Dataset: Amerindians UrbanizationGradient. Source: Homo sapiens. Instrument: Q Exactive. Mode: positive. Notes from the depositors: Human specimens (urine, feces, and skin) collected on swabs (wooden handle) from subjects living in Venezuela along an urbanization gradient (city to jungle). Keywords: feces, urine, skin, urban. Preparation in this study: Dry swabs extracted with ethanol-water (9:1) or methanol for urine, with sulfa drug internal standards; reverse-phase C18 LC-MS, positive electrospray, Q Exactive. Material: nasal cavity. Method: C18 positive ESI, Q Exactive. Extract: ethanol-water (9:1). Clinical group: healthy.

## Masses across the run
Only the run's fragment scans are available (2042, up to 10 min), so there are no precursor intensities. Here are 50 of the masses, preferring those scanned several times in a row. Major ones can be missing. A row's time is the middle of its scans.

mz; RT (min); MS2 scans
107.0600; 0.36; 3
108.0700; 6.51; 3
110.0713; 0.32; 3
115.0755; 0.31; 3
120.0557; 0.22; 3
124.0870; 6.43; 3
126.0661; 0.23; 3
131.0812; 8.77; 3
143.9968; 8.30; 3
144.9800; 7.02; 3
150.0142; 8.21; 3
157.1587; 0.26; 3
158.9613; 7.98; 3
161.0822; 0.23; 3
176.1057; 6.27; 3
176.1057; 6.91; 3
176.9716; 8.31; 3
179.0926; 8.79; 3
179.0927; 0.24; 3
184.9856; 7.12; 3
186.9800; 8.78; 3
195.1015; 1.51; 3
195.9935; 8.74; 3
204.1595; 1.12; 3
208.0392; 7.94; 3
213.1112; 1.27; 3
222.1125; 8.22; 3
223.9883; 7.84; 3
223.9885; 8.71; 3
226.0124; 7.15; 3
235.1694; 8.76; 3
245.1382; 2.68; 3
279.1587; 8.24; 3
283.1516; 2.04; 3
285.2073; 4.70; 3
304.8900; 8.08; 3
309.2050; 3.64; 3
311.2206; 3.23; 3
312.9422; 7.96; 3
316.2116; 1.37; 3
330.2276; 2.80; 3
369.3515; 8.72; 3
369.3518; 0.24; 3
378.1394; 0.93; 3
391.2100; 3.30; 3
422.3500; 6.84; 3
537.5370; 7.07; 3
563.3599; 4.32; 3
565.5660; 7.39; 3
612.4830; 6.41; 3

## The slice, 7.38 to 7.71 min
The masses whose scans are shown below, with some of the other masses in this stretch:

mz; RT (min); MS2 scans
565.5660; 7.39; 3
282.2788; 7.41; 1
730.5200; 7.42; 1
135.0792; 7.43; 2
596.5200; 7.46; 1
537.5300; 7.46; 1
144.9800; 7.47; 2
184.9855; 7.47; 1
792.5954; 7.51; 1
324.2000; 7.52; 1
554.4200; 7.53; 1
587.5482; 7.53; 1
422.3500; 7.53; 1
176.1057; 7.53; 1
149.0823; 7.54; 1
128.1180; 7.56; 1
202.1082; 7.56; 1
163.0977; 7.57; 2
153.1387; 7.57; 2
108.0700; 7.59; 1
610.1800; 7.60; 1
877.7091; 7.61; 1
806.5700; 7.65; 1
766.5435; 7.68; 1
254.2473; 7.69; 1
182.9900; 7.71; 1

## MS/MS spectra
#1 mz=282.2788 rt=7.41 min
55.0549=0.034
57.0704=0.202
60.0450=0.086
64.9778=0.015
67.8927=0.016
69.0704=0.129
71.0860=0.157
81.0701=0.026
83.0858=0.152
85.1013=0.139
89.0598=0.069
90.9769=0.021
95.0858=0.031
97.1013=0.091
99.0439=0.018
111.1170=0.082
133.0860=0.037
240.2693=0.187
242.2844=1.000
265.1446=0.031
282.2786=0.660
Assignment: Ion formula probably C18H36NO+. Possibly formed in the source.
Peak formulas, by exact mass: 57.0704 C4H9+; 60.0450 C2H6NO+; 69.0704 C5H9+; 71.0860 C5H11+; 83.0858 C6H11+ loss of C12H25NO; 85.1013 C6H13+ loss of C12H23NO; 97.1013 C7H13+ loss of C11H23NO; 111.1170 C8H15+ loss of C10H21NO; 240.2693 C16H34N+ loss of C2H2O; 282.2786 precursor

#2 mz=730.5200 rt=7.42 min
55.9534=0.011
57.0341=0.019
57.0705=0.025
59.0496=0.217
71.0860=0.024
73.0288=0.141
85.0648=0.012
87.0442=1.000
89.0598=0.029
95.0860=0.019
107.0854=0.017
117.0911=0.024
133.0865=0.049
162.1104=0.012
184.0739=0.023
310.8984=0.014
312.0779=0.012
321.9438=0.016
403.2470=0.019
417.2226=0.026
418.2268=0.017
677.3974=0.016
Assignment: Fragments with one fitting formula: 87.0442 C4H7O2+, 73.0288 C3H5O2+, 59.0496 C3H7O+. Formula candidates: C50H68NO3+, score 0.16. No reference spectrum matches.

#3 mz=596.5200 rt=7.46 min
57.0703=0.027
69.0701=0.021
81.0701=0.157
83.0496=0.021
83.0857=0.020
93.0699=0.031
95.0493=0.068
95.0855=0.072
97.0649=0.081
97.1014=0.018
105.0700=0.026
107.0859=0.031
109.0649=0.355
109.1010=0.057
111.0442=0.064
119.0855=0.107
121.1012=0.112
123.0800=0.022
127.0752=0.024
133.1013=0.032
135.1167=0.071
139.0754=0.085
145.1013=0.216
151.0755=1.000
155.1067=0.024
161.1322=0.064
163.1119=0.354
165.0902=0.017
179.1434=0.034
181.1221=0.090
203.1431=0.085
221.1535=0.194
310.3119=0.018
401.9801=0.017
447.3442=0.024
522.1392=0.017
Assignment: Fragments with one fitting formula: 161.1322 C12H17+, 145.1013 C11H13+, 135.1167 C10H15+, 119.0855 C9H11+, 109.1010 C8H13+, 95.0855 C7H11+, 81.0701 C6H9+. No formula scored well. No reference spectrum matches.

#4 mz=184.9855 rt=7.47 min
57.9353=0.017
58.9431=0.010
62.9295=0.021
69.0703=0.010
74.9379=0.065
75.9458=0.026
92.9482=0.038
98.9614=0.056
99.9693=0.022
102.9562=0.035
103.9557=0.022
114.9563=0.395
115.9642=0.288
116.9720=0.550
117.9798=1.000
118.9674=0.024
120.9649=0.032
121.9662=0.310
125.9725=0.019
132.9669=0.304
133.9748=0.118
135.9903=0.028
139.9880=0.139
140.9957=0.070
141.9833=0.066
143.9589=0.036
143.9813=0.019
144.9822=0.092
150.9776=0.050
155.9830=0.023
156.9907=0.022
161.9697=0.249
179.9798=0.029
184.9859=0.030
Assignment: Likely inorganic or metal-containing ion.

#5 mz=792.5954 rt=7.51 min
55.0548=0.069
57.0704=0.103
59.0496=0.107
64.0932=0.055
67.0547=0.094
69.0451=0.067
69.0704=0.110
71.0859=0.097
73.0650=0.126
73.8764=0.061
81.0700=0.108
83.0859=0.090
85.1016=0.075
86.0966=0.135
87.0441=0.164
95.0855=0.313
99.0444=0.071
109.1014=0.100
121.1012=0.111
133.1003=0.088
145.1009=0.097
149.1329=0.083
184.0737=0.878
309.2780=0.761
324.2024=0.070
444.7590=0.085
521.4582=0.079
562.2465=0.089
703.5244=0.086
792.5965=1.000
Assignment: Ion formula probably C46H83NO7P+. This scan alone may not settle the call.
Peak formulas, by exact mass: 55.0548 C4H7+; 57.0704 C4H9+; 59.0496 C3H7O+; 67.0547 C5H7+; 69.0704 C5H9+; 71.0859 C5H11+; 73.0650 C4H9O+; 81.0700 C6H9+; 83.0859 C6H11+; 85.1016 C6H13+; 86.0966 C5H12N+; 87.0441 C4H7O2+; 95.0855 C7H11+; 99.0444 C5H7O2+; 109.1014 C8H13+; 145.1009 C11H13+; 149.1329 C11H17+; 184.0737 C5H15NO4P+; 309.2780 C20H37O2+; 521.4582 C33H61O4+; 703.5244 C46H72O3P+; 792.5965 precursor

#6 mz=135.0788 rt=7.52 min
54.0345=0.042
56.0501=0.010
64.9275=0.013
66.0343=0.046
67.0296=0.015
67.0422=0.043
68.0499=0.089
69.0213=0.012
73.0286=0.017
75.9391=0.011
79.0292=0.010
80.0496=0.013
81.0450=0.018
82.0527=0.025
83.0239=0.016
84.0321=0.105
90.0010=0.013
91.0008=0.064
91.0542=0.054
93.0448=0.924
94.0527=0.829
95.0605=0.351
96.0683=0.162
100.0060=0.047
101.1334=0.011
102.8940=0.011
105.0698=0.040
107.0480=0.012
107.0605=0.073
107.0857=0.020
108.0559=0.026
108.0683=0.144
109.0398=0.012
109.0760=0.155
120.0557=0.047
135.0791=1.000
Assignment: Neutral losses: HCN to 108.0683. Fragments with one fitting formula: 107.0605 C6H7N2+, 95.0605 C5H7N2+, 93.0448 C5H5N2+, 91.0542 C7H7+, 68.0499 C4H6N+. No formula scored well. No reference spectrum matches.

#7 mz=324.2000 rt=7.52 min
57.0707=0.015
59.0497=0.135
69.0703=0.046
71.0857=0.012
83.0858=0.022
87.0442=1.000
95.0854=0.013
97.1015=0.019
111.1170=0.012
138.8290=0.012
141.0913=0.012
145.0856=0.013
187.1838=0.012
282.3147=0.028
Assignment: C14H30NO7+; most likely C14H26O7 as [M+NH4]+. No structure assigned.
Peak formulas, by exact mass: 59.0497 C3H7O+; 69.0703 C5H9+; 87.0442 C4H7O2+

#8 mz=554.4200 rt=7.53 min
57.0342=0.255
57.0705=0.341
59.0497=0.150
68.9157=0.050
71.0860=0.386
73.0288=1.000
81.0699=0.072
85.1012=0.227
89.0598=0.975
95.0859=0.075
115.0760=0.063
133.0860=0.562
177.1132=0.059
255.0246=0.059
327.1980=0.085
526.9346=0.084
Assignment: Fragments with one fitting formula: 115.0760 C6H11O2+, 95.0859 C7H11+, 89.0598 C4H9O2+, 85.1012 C6H13+, 81.0699 C6H9+, 73.0288 C3H5O2+, 71.0860 C5H11+, 59.0497 C3H7O+, 57.0705 C4H9+, 57.0342 C3H5O+. Commonly read as 89.0598 (polyethylene glycol unit), though other structures fit. No formula scored well. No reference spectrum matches.

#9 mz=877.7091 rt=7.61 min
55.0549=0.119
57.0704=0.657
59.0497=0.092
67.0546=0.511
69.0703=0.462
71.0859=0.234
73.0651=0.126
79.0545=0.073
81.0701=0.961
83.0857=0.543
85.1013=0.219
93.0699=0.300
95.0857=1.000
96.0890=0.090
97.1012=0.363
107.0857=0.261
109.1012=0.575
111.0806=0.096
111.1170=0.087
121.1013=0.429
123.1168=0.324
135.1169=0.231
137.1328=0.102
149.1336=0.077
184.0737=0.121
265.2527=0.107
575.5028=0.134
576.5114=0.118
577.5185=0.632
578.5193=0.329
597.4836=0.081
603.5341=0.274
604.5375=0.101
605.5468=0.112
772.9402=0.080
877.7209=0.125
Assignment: Fragments with one fitting formula: 149.1336 C11H17+, 137.1328 C10H17+, 135.1169 C10H15+, 123.1168 C9H15+, 111.1170 C8H15+, 109.1012 C8H13+, 107.0857 C8H11+, 97.1012 C7H13+, 95.0857 C7H11+, 93.0699 C7H9+, 85.1013 C6H13+, 83.0857 C6H11+, 81.0701 C6H9+, 79.0545 C6H7+, 73.0651 C4H9O+, 71.0859 C5H11+, 69.0703 C5H9+, 67.0546 C5H7+, 59.0497 C3H7O+, 57.0704 C4H9+, 55.0549 C4H7+. No formula scored well. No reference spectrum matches.

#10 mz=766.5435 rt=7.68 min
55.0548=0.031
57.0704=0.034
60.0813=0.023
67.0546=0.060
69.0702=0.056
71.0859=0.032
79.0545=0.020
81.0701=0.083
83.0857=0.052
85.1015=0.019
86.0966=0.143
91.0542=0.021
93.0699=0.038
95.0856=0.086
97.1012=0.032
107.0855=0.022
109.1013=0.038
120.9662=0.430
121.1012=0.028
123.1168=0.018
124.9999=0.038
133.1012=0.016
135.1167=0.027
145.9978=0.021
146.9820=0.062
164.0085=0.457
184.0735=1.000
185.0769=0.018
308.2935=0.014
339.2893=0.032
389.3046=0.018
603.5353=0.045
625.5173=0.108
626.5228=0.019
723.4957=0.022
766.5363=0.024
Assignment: Fragments with one fitting formula: 95.0856 C7H11+, 86.0966 C5H12N+, 83.0857 C6H11+, 81.0701 C6H9+, 69.0702 C5H9+, 67.0546 C5H7+. No formula scored well. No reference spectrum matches.

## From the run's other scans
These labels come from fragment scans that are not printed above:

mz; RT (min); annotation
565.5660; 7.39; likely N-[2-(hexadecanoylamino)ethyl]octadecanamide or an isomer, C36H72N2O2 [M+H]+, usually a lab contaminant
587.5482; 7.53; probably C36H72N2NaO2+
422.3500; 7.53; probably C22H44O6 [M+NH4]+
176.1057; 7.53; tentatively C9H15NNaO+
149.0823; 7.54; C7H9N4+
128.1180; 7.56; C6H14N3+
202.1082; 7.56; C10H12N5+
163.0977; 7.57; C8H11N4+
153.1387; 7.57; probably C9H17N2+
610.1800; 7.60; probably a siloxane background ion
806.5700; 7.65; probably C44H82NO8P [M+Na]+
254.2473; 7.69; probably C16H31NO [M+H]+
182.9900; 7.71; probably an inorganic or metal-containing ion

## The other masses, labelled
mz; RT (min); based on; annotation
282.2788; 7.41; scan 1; tentatively C18H36NO+
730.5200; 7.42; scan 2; no label
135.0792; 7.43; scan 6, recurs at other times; no label (perhaps background, or a peak's tail)
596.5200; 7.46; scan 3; no label
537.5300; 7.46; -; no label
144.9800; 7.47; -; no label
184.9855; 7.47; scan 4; probably an inorganic or metal-containing ion
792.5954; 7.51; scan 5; tentatively C46H83NO7P+
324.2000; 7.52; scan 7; probably C14H26O7 [M+NH4]+
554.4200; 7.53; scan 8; no label
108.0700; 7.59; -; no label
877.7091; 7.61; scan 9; no label
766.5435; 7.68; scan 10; no label